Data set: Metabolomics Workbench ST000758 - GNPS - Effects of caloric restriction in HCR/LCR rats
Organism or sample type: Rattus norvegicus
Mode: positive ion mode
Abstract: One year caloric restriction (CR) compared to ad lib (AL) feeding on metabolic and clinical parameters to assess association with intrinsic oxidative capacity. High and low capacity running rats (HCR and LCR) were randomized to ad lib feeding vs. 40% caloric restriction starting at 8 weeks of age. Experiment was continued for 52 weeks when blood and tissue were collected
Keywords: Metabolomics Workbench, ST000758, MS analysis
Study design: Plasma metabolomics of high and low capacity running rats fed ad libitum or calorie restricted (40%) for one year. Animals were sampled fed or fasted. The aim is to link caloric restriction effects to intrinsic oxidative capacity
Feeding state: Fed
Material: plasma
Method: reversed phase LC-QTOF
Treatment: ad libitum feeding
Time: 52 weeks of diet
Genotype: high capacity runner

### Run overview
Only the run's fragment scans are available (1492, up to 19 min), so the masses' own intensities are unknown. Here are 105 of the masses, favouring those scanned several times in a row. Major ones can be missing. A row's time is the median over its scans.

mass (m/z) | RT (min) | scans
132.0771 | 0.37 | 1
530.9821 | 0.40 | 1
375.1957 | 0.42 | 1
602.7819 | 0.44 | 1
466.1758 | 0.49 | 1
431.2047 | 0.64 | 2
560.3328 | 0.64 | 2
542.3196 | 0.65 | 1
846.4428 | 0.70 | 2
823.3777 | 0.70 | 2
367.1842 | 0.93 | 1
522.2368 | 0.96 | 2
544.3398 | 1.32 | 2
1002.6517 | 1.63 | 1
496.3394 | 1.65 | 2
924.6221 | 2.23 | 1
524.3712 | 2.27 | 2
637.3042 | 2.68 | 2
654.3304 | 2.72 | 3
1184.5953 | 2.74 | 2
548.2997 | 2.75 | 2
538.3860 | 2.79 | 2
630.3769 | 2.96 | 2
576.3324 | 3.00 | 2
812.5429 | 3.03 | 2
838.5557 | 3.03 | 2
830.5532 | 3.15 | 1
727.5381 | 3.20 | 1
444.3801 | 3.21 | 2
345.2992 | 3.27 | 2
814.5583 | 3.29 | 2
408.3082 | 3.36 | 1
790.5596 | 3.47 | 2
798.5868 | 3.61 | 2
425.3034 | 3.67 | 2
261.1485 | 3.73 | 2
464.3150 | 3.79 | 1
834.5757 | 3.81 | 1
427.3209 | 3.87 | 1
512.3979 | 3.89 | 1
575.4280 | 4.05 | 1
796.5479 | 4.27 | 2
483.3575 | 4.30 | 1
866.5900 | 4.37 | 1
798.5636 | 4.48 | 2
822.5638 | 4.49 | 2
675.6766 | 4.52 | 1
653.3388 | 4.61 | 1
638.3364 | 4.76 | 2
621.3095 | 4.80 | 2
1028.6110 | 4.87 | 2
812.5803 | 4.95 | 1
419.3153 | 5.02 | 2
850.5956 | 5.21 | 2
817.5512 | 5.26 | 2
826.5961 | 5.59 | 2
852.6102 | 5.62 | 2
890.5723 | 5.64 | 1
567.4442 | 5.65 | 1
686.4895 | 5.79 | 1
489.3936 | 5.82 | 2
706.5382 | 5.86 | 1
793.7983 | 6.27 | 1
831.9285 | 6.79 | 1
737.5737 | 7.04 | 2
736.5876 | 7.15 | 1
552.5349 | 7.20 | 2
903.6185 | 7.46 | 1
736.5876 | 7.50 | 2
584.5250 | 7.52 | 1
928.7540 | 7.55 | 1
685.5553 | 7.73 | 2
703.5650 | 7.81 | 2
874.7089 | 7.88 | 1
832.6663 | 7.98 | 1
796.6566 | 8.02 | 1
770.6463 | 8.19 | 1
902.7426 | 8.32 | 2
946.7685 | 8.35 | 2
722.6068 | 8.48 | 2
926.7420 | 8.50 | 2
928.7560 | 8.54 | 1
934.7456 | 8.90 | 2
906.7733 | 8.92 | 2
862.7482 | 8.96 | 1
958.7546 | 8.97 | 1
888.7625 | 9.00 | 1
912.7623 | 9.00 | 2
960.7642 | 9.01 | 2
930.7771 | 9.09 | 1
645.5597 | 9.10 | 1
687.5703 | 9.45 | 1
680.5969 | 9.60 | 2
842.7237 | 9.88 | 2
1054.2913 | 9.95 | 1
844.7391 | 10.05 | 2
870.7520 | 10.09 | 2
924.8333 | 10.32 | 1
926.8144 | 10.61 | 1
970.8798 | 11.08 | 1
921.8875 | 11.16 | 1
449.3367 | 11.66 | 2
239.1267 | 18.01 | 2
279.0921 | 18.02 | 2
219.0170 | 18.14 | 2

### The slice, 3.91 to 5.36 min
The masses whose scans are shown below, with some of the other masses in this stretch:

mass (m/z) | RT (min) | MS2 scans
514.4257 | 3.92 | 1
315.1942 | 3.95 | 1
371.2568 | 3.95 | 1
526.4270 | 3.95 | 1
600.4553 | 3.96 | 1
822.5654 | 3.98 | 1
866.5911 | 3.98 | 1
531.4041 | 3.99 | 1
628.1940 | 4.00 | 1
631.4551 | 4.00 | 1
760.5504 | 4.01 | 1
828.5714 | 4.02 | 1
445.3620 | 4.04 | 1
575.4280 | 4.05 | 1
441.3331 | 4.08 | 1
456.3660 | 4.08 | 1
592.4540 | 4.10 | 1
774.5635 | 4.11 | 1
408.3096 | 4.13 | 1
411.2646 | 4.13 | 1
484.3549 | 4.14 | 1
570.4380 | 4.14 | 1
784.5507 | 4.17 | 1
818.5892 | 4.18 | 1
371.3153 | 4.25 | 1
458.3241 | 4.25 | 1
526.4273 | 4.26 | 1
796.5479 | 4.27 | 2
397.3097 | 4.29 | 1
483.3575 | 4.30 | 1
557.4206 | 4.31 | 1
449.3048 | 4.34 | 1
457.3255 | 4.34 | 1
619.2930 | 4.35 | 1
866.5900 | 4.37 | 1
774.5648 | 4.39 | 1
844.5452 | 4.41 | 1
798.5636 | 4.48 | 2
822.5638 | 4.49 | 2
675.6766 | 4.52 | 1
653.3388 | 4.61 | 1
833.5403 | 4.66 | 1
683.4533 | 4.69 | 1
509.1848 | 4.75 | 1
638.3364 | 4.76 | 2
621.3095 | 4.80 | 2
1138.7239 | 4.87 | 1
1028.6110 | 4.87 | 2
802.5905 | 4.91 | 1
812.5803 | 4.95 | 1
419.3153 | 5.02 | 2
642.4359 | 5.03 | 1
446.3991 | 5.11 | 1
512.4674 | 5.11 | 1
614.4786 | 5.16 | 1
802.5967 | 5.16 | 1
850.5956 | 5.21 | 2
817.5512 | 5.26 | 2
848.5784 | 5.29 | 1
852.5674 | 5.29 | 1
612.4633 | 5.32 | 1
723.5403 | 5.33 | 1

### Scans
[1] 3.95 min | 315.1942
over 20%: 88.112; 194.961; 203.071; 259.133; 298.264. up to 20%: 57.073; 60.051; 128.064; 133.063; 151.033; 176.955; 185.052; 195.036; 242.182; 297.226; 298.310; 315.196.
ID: Tentative composition C20H27O3+. (p = 0.76).
Assigned peaks: m/z 203.071 C12H11O3+ | m/z 259.133 C16H19O3+ (loss of C4H8) | m/z 315.196 precursor

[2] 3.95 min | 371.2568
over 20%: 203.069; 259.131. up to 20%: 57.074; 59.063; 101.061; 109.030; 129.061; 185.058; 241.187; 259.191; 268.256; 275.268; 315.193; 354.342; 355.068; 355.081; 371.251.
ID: Tentative composition C24H35O3+. Another ion of the same compound would help confirm this.

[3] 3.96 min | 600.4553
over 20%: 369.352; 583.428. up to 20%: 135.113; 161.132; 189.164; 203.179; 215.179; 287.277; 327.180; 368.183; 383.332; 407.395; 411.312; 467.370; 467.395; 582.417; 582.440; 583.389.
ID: Mass differences fit NH3 to 583.428. Ranked ion formulas (unconfirmed): C36H62N3O2S+, score 0.11. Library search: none.

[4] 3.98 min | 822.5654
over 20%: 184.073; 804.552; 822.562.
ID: Likely the lipid PC 38:6;O (C46H80NO9P, [M+H]+). (p = 0.82).
Assigned peaks: m/z 184.073 C5H15NO4P+ | m/z 804.552 C46H79NO8P+ (loss of H2O) | m/z 822.562 precursor

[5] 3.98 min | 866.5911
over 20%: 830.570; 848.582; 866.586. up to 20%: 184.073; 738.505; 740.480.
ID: Tentatively the lipid PC 40:6;O2 (C48H84NO10P, [M+H]+). (p = 0.59).
Assigned peaks: m/z 184.073 C5H15NO4P+ | m/z 830.570 C48H81NO8P+ (loss of 2 H2O) | m/z 848.582 C48H83NO9P+ (loss of H2O) | m/z 866.586 precursor

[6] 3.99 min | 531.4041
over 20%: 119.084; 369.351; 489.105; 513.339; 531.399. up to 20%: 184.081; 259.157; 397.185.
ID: Tentative composition C33H55O5+.

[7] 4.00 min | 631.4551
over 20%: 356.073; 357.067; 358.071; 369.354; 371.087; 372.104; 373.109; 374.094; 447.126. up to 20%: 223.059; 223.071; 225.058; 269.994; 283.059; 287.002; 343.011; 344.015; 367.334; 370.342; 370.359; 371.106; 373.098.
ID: Tentative composition C38H63O7+. Another ion of the same compound would help confirm this.

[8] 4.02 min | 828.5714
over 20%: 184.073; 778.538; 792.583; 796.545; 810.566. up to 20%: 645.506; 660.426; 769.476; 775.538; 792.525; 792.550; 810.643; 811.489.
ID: Mass differences fit H2O to 810.566, CH4O to 796.545. No confident formula. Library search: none.

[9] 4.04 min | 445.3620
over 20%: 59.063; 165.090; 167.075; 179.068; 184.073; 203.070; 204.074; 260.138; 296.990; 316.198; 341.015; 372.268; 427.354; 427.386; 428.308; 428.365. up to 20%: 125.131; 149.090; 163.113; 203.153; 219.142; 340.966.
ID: Mass differences fit H2O to 427.354. Small ions: 163.113 C11H15O+. No confident formula. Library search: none.

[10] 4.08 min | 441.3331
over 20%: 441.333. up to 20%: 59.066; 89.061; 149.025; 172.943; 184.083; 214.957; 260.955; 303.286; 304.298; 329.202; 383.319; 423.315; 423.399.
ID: Ion formula C27H46NaO3+; adduct and structure open. Another ion of the same compound would help confirm this.

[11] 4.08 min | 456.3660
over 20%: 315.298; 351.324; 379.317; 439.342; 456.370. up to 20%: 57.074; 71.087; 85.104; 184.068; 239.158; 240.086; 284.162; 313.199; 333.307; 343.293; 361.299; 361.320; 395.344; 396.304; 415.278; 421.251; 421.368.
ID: Ion formula C26H50NO5+; adduct and structure open. This scan alone may not settle the call.

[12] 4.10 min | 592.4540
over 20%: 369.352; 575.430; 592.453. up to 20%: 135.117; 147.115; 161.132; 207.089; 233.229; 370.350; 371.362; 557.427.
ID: Tentative composition C35H62NO6+. (p = 0.65). Class: Steroids and steroid derivatives.
Assigned peaks: m/z 369.352 C27H45+ | m/z 575.430 C35H59O6+ (loss of NH3) | m/z 592.453 precursor
Possible structures for C35H58O6 [M+NH4]+ (probability): CC(C)CCCC(C)C1CCC2C3CC=C4CC(OC(=O)CCC(=O)OCCOCCO)CCC4(C)C3CCC12C 10% | CC(C)CCCC(C)C1CCC2C3CC=C4CC(OC(=O)OCC5CC(O)CC(O)C5O)CCC4(C)C3CCC12C 4% | something else 86%

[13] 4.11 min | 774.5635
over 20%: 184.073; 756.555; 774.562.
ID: Likely the lipid PC 34:2;O (C42H80NO9P, [M+H]+). (p = 0.75).
Assigned peaks: m/z 184.073 C5H15NO4P+ | m/z 756.555 C42H79NO8P+ (loss of H2O) | m/z 774.562 precursor

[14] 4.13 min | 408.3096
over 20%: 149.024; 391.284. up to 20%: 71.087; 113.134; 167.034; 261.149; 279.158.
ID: Likely formula C24H38O4 ([M+NH4]+, ion C24H42NO4+). (p = 0.87). Class: Benzene and substituted derivatives.
Assigned peaks: m/z 149.024 C8H5O3+ | m/z 167.034 C8H7O4+ | m/z 279.158 C16H23O4+ | m/z 391.284 C24H39O4+ (loss of NH3)

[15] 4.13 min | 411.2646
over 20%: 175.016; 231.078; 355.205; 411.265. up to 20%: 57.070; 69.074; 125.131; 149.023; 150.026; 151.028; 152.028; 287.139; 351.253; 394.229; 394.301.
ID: Tentative composition C23H40O4P+. (p = 0.57).
Assigned peaks: m/z 175.016 C6H8O4P+ | m/z 231.078 C10H16O4P+ | m/z 287.139 C14H24O4P+ | m/z 355.205 C19H32O4P+ (loss of C4H8) | m/z 411.265 precursor
Possible structures for C23H39O4P [M+H]+ (probability): CCCCOP(=O)(OCCCC)Oc1ccc(C2CCC(CCC)CC2)cc1 (in silico) 15% | something else 85%

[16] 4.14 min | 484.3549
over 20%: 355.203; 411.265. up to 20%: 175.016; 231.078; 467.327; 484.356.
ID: Ranked ion formulas (unconfirmed): C27H51NO4P+, score 0.82; C32H47NNaO+, score 0.12. If C27H51NO4P+: assigned ions: 467.327 C27H48O4P+, 411.265 C23H40O4P+, 355.203 C19H32O4P+, 231.078 C10H16O4P+, 175.016 C6H8O4P+. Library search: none.

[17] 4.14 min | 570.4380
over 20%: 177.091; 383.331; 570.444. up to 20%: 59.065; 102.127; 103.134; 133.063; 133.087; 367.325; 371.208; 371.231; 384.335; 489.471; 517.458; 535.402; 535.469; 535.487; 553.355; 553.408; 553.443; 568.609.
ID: Mass differences fit H2O + NH3 to 535.402. Small ions: 102.127 C6H16N+. No confident formula. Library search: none.

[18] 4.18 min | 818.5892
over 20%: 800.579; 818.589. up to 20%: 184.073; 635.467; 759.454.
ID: Likely formula C44H84NO10P ([M+H]+, ion C44H85NO10P+). (p = 0.74). Class: Glycerophospholipids. This scan alone may not settle the call.
Assigned peaks: m/z 184.073 C5H15NO4P+ | m/z 635.467 C34H68O8P+ | m/z 800.579 C44H83NO9P+ (loss of H2O) | m/z 818.589 precursor

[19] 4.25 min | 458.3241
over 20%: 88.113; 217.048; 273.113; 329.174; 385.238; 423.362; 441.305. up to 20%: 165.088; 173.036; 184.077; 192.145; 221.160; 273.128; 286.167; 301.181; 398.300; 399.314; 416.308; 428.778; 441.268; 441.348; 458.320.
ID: Tentative composition C26H45NNaO4+. Another ion of the same compound would help confirm this. (p = 0.77).
Assigned peaks: m/z 165.088 C8H14NaO2+ | m/z 217.048 C10H10NaO4+ | m/z 329.174 C18H26NaO4+ | m/z 385.238 C22H34NaO4+ (loss of C4H11N) | m/z 458.320 precursor

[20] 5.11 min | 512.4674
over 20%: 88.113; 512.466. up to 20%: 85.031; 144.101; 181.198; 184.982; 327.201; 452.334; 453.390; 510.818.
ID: Tentative composition C31H62NO4+. (p = 0.72). Class: Fatty Acyls.
Assigned peaks: m/z 88.113 C5H14N+ | m/z 512.466 precursor

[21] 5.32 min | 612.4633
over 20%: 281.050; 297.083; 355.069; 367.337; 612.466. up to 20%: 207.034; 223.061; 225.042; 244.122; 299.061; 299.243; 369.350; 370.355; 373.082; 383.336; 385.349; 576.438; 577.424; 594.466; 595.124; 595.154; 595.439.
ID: Mass differences fit NH3 to 595.439. No confident formula. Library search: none.

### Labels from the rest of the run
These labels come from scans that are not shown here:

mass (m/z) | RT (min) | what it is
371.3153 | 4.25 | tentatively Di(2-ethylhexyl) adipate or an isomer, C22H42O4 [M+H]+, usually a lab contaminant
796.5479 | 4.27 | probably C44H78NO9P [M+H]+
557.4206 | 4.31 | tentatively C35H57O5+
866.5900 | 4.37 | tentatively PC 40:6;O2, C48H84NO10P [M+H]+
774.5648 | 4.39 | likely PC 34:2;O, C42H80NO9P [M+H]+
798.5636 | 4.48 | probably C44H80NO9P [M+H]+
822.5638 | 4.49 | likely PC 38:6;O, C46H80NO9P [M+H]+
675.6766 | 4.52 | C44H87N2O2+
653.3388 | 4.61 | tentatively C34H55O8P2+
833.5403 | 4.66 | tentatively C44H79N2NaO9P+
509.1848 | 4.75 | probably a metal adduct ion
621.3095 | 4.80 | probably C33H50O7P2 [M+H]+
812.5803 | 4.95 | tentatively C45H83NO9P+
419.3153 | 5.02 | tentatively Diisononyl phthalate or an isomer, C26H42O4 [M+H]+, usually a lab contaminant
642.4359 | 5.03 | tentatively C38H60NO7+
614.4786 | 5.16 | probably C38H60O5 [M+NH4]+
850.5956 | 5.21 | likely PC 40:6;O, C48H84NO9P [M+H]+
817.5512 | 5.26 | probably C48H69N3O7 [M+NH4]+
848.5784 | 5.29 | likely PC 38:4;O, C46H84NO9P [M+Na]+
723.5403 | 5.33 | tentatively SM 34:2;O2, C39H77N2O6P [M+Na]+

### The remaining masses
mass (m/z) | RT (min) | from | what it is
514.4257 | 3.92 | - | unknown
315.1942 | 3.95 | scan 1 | tentatively C20H27O3+
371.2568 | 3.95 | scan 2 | tentatively C24H35O3+
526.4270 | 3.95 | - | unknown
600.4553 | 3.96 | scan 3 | unknown
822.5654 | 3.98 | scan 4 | likely PC 38:6;O, C46H80NO9P [M+H]+
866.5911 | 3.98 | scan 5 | tentatively PC 40:6;O2, C48H84NO10P [M+H]+
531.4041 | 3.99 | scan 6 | tentatively C33H55O5+
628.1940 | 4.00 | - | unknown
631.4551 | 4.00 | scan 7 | tentatively C38H63O7+
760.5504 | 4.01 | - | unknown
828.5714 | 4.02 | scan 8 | unknown
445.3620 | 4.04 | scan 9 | unknown
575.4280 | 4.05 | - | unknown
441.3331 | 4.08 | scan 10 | probably C27H46NaO3+
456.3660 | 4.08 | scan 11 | probably C26H50NO5+
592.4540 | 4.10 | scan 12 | tentatively C35H62NO6+
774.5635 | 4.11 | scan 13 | likely PC 34:2;O, C42H80NO9P [M+H]+
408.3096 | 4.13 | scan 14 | probably C24H38O4 [M+NH4]+
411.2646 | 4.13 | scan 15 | tentatively C23H40O4P+
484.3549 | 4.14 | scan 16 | unknown
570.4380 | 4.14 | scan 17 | unknown
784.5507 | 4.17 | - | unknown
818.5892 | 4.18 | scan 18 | probably C44H84NO10P [M+H]+
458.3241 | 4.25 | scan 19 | tentatively C26H45NNaO4+
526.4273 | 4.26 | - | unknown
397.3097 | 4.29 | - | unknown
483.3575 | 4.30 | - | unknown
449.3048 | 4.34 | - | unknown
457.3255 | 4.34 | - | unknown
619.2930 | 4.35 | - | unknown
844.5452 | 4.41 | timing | probably [M+Na]+ of the molecule that gives 822.5638 (likely PC 38:6;O)
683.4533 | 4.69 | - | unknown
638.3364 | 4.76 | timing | probably [M+NH4]+ of the molecule that gives 621.3095 (C33H50O7P2)
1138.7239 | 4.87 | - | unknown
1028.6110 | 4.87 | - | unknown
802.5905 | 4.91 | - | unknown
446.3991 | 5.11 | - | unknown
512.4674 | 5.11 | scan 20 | tentatively C31H62NO4+
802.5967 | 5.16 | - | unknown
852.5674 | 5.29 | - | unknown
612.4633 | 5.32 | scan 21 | unknown

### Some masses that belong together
- At 4.49 min, 2 masses probably come from one molecule, likely PC 38:6;O (C46H80NO9P): 822.5638 [M+H]+ and 844.5452 [M+Na]+.
- At 4.80 min, 2 masses probably come from one molecule, C33H50O7P2: 621.3095 [M+H]+ and 638.3364 [M+NH4]+.